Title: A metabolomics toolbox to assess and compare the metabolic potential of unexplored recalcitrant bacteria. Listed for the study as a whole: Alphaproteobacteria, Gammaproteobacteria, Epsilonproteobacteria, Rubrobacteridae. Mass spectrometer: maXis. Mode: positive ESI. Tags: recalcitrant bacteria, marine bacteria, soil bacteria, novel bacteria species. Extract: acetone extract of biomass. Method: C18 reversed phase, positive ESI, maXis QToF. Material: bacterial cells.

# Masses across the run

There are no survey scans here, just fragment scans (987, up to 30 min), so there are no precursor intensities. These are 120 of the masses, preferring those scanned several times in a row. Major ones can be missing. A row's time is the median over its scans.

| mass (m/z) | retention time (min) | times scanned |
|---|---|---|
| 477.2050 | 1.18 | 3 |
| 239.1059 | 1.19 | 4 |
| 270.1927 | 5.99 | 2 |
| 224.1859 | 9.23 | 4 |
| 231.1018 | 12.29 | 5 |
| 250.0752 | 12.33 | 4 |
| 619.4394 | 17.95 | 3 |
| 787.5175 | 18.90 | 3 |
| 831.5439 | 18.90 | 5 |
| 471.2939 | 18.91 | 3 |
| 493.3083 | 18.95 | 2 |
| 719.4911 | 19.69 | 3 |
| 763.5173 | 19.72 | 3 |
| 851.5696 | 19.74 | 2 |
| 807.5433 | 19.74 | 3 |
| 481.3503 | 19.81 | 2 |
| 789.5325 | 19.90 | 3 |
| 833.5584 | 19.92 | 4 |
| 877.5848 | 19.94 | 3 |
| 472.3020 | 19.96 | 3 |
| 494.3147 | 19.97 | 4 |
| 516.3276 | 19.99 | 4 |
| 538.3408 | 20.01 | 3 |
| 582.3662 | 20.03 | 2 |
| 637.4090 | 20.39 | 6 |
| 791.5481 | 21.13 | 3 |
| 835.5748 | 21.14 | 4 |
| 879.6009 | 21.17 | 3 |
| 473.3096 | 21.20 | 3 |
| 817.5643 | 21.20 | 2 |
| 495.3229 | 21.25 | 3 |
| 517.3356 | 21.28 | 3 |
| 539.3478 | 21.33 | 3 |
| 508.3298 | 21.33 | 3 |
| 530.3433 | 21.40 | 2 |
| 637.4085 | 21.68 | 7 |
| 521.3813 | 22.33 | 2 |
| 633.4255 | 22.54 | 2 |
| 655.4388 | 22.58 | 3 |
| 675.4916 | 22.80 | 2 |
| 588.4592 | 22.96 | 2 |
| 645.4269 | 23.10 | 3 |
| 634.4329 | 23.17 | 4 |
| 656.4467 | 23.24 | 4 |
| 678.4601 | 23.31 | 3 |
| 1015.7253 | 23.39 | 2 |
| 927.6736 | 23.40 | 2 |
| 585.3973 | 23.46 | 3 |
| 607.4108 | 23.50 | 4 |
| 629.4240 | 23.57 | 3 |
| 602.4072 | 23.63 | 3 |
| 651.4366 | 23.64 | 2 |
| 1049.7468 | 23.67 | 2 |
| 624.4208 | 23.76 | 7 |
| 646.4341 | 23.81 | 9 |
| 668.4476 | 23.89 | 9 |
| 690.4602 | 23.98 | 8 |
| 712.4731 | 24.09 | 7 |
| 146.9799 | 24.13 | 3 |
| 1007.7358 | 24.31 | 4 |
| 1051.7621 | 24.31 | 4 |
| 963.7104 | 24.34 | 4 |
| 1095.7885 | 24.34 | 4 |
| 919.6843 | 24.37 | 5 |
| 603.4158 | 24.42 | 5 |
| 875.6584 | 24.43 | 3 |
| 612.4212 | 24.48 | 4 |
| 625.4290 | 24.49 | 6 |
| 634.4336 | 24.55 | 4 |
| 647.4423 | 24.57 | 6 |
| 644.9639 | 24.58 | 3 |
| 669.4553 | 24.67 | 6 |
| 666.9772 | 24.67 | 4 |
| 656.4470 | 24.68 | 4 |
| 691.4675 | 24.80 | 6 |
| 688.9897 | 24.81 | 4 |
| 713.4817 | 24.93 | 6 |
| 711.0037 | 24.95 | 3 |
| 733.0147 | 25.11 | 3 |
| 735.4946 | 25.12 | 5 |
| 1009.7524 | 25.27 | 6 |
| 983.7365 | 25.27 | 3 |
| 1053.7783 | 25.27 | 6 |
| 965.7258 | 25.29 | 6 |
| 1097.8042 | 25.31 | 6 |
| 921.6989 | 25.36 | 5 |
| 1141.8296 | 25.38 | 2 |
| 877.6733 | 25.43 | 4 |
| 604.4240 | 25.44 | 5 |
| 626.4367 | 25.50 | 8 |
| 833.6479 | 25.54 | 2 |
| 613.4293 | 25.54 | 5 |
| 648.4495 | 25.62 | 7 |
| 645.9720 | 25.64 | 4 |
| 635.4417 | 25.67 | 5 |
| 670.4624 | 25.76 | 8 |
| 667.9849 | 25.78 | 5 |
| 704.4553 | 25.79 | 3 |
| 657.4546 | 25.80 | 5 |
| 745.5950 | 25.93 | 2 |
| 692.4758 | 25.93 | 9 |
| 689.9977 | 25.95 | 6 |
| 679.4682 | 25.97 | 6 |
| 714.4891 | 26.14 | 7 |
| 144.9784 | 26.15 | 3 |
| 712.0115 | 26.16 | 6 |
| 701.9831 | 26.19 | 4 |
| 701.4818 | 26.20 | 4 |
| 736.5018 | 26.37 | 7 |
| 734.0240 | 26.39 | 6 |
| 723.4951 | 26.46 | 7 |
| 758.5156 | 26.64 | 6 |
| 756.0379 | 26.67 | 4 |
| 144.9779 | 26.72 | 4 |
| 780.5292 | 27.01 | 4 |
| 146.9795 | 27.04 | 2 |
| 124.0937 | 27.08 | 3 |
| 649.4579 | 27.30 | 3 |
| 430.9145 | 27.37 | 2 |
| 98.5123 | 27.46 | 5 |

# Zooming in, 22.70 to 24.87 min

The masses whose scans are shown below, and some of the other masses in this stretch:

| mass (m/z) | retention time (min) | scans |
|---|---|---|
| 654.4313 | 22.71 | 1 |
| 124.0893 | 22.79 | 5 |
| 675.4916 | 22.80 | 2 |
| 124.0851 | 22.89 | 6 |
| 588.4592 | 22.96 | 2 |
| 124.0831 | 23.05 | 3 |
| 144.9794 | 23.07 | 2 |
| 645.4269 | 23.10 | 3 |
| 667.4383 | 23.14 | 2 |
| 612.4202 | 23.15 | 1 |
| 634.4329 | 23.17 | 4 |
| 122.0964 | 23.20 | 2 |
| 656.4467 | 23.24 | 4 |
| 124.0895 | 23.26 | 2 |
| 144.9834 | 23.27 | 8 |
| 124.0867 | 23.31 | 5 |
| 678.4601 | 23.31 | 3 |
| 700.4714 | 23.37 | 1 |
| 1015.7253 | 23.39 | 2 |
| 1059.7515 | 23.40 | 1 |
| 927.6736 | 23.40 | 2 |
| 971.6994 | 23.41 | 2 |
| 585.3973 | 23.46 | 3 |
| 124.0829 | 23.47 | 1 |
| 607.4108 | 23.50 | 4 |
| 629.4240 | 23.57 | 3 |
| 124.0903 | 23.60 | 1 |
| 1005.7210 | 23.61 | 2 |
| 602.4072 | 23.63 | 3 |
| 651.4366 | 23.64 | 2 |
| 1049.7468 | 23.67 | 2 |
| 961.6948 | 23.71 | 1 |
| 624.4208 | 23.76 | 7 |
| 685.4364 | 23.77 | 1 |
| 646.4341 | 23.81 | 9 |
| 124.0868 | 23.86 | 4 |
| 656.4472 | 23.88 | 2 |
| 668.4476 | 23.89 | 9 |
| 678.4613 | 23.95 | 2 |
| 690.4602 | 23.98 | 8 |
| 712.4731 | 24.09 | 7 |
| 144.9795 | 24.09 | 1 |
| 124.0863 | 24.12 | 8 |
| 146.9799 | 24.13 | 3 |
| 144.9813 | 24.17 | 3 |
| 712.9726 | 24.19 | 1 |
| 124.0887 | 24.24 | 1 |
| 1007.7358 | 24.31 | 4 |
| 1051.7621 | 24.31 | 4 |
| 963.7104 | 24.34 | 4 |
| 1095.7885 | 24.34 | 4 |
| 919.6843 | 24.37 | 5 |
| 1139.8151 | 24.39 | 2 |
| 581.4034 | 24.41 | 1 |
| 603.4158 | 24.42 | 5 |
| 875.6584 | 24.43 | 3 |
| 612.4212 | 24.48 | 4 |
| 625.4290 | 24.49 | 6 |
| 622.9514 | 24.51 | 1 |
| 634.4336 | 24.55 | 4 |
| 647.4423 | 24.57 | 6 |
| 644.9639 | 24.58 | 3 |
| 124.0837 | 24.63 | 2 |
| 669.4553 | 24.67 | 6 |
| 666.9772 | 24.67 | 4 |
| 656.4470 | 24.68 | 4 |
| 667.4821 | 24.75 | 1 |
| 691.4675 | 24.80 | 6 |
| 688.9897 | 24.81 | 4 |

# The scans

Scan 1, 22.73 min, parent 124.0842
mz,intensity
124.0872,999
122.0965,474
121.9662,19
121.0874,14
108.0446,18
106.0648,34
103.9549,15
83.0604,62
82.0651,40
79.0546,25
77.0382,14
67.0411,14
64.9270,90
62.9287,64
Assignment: No annotation.

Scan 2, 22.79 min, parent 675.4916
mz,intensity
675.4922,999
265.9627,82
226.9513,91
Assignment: The ion is C37H68N2NaO7+. A better scan would help confirm this.

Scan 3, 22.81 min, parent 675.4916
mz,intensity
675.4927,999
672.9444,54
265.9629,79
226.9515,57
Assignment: The ion is C37H68N2NaO7+. A better scan would help confirm this.

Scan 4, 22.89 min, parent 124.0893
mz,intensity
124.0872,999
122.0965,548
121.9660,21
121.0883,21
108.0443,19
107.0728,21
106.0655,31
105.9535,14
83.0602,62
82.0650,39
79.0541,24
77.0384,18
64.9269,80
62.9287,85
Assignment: Unknown.

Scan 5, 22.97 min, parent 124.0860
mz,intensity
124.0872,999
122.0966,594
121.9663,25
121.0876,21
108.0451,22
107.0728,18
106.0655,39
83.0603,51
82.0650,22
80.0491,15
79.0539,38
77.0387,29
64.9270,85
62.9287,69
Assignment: Low-mass fragments fit 83.0603 C4H7N2+, 79.0539 C6H7+.

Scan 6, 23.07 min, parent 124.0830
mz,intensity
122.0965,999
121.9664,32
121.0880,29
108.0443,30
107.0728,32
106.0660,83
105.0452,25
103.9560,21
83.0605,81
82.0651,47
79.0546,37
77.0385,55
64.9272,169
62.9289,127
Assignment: Unassigned.

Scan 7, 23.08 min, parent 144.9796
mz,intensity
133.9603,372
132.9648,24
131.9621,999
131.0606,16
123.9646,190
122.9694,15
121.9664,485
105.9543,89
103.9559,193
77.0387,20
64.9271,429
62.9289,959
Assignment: Likely inorganic or metal-containing ion. (p = 0.80)

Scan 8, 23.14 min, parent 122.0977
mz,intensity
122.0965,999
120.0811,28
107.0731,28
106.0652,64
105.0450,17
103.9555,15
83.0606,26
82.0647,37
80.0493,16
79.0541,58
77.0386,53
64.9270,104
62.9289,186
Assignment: Likely formula C8H11N ([M+H]+, ion C8H12N+).

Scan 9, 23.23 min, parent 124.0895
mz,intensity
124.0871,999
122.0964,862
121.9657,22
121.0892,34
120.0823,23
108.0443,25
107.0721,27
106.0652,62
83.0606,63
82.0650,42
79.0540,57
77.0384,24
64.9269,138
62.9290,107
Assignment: Low-mass fragments fit 79.0540 C6H7+.

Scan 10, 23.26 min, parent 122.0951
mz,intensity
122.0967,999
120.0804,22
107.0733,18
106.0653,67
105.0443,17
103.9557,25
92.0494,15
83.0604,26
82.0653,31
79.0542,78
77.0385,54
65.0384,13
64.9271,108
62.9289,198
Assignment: Likely formula C8H11N ([M+H]+, ion C8H12N+).

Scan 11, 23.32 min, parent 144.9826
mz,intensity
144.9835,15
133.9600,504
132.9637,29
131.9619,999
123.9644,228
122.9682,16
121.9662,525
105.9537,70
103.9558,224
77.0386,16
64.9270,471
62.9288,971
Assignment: Likely inorganic or metal-containing ion. (p = 0.80)

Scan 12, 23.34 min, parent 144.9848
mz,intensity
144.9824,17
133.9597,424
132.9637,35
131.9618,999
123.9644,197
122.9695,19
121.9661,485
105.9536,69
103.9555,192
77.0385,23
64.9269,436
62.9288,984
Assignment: Likely inorganic or metal-containing ion. (p = 0.80)

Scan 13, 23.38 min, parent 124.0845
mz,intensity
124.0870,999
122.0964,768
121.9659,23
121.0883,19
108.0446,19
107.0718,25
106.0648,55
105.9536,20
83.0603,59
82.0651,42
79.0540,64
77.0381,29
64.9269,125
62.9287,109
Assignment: No confident match or formula.

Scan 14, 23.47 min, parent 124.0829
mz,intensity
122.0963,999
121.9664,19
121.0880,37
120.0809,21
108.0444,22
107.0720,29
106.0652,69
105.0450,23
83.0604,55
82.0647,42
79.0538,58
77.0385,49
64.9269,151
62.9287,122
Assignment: No confident match or formula.

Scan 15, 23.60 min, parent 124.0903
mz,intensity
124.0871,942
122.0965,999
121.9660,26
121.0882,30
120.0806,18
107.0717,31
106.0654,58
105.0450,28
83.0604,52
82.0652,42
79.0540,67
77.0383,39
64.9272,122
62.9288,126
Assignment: Unassigned.

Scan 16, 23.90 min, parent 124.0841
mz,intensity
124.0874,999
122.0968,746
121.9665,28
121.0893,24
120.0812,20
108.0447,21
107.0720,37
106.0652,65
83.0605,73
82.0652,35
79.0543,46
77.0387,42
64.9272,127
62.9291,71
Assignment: No confident match or formula.

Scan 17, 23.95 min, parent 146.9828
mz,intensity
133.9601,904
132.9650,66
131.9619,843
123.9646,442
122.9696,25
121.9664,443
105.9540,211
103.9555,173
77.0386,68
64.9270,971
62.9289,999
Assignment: Likely inorganic or metal-containing ion. (p = 0.80)

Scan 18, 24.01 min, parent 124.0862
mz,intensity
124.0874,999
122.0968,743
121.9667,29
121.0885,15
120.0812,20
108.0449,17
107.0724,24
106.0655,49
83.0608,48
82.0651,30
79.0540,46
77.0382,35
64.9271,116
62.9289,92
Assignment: Ion formula probably C6H10N3+. This spectrum alone may not be enough to confirm it.

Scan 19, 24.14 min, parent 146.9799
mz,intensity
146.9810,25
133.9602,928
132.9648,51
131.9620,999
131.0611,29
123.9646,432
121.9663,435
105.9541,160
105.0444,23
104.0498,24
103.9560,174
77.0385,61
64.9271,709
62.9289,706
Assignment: Likely inorganic or metal-containing ion. (p = 0.80)

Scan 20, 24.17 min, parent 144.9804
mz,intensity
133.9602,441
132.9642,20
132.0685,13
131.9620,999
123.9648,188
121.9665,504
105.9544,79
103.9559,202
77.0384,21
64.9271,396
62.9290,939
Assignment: Likely inorganic or metal-containing ion. (p = 0.80)

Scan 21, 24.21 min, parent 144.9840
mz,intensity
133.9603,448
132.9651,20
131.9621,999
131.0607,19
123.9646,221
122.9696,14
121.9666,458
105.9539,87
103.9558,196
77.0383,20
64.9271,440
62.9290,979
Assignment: Likely inorganic or metal-containing ion. (p = 0.80)

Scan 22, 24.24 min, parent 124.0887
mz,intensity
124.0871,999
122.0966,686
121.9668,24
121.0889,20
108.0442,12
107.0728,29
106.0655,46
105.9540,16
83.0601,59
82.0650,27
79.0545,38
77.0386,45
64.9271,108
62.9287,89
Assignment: Low-mass fragments fit 79.0545 C6H7+, 77.0386 C6H5+.

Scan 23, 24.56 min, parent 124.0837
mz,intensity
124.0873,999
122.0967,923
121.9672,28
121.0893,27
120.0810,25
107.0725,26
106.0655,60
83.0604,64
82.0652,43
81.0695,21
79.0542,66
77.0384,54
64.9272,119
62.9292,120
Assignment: No annotation.

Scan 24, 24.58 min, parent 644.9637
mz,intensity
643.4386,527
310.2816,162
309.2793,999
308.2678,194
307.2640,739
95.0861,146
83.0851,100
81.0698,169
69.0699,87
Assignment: Low-mass fragments fit 95.0861 C7H11+, 83.0851 C6H11+, 81.0698 C6H9+, 69.0699 C5H9+.

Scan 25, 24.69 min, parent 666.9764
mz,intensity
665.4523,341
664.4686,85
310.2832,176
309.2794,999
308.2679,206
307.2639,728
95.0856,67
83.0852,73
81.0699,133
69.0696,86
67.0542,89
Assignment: Low-mass fragments fit 95.0856 C7H11+, 83.0852 C6H11+, 81.0699 C6H9+, 69.0696 C5H9+, 67.0542 C5H7+.

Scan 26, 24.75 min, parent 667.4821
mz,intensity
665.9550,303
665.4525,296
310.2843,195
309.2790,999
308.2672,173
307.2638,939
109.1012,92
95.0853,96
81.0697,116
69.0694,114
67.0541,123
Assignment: Low-mass fragments fit 109.1012 C8H13+, 95.0853 C7H11+, 81.0697 C6H9+, 69.0694 C5H9+, 67.0541 C5H7+.

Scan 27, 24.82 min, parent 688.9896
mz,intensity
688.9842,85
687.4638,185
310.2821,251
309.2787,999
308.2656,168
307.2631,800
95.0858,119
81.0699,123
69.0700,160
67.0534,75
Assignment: Low-mass fragments fit 95.0858 C7H11+, 81.0699 C6H9+, 69.0700 C5H9+.

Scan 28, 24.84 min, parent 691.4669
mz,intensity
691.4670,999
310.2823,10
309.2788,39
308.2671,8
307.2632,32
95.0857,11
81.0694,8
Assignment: Low-mass fragments fit 95.0857 C7H11+, 81.0694 C6H9+.

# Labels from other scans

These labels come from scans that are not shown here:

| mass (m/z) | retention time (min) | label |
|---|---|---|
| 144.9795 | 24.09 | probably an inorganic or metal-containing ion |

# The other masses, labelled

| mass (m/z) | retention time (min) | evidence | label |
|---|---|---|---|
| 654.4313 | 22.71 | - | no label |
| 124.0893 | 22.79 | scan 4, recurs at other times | no label (perhaps background, or a peak's tail) |
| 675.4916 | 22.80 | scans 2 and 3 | probably C37H68N2NaO7+ |
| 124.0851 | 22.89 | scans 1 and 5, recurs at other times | no label (perhaps background, or a peak's tail) |
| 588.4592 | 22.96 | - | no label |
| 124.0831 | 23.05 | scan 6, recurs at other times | no label (perhaps background, or a peak's tail) |
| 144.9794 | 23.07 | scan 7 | probably an inorganic or metal-containing ion |
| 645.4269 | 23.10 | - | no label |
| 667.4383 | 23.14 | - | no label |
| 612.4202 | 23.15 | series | probably a PEG-type polymer or detergent, one of a series with steps of C2H4O |
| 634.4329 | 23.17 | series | probably a PEG-type polymer or detergent, one of a series with steps of C2H4O |
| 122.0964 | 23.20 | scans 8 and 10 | probably C8H11N [M+H]+ |
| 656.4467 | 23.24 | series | probably a PEG-type polymer or detergent, one of a series with steps of C2H4O |
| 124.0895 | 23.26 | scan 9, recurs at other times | no label (perhaps background, or a peak's tail) |
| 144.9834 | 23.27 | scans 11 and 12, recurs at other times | probably an inorganic or metal-containing ion (perhaps background, or a peak's tail) |
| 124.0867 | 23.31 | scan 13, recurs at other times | no label (perhaps background, or a peak's tail) |
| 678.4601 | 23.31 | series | probably a PEG-type polymer or detergent, one of a series with steps of C2H4O |
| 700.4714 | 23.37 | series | probably a PEG-type polymer or detergent, one of a series with steps of C2H4O |
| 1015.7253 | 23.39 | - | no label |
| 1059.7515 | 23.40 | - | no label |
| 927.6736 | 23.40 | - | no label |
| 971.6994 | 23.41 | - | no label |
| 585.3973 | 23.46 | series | probably a PEG-type polymer or detergent, one of a series with steps of C2H4O |
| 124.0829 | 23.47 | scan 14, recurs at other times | no label (perhaps background, or a peak's tail) |
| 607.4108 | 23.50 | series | probably a PEG-type polymer or detergent, one of a series with steps of C2H4O |
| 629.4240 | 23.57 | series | probably a PEG-type polymer or detergent, one of a series with steps of C2H4O |
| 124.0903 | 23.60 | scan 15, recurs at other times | no label (perhaps background, or a peak's tail) |
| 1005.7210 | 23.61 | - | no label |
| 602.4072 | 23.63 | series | probably a PEG-type polymer or detergent, one of a series with steps of C2H4O |
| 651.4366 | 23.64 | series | probably a PEG-type polymer or detergent, one of a series with steps of C2H4O |
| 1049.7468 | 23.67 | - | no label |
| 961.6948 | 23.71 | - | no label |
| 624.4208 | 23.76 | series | probably a PEG-type polymer or detergent, one of a series with steps of C2H4O |
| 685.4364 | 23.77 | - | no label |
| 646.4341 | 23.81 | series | probably a PEG-type polymer or detergent, one of a series with steps of C2H4O |
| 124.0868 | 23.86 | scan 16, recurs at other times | no label (perhaps background, or a peak's tail) |
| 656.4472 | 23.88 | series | probably a PEG-type polymer or detergent, one of a series with steps of C2H4O |
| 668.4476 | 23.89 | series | probably a PEG-type polymer or detergent, one of a series with steps of C2H4O |
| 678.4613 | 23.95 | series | probably a PEG-type polymer or detergent, one of a series with steps of C2H4O |
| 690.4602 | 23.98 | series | probably a PEG-type polymer or detergent, one of a series with steps of C2H4O |
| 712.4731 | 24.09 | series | probably a PEG-type polymer or detergent, one of a series with steps of C2H4O |
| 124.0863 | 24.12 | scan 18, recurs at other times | tentatively C6H10N3+ (perhaps background, or a peak's tail) |
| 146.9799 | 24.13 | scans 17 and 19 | probably an inorganic or metal-containing ion |
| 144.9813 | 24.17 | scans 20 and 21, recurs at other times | probably an inorganic or metal-containing ion (perhaps background, or a peak's tail) |
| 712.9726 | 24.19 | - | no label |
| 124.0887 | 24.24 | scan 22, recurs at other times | no label (perhaps background, or a peak's tail) |
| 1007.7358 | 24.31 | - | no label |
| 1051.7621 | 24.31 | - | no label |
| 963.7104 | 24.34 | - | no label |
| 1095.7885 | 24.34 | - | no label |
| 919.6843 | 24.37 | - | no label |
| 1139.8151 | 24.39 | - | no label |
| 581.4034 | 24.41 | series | probably a PEG-type polymer or detergent, one of a series with steps of C2H4O |
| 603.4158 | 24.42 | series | probably a PEG-type polymer or detergent, one of a series with steps of C2H4O |
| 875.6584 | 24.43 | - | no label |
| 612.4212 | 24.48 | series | probably a PEG-type polymer or detergent, one of a series with steps of C2H4O |
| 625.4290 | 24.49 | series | probably a PEG-type polymer or detergent, one of a series with steps of C2H4O |
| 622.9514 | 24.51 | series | probably a PEG-type polymer or detergent, one of a series with steps of C2H4O |
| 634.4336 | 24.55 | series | probably a PEG-type polymer or detergent, one of a series with steps of C2H4O |
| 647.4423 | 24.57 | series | probably a PEG-type polymer or detergent, one of a series with steps of C2H4O |
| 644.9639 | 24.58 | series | probably a PEG-type polymer or detergent, one of a series with steps of C2H4O |
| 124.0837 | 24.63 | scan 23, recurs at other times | no label (perhaps background, or a peak's tail) |
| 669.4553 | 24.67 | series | probably a PEG-type polymer or detergent, one of a series with steps of C2H4O |
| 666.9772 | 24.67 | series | probably a PEG-type polymer or detergent, one of a series with steps of C2H4O |
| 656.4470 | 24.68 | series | probably a PEG-type polymer or detergent, one of a series with steps of C2H4O |
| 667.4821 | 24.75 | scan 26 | no label |
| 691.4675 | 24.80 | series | probably a PEG-type polymer or detergent, one of a series with steps of C2H4O |
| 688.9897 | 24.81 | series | probably a PEG-type polymer or detergent, one of a series with steps of C2H4O |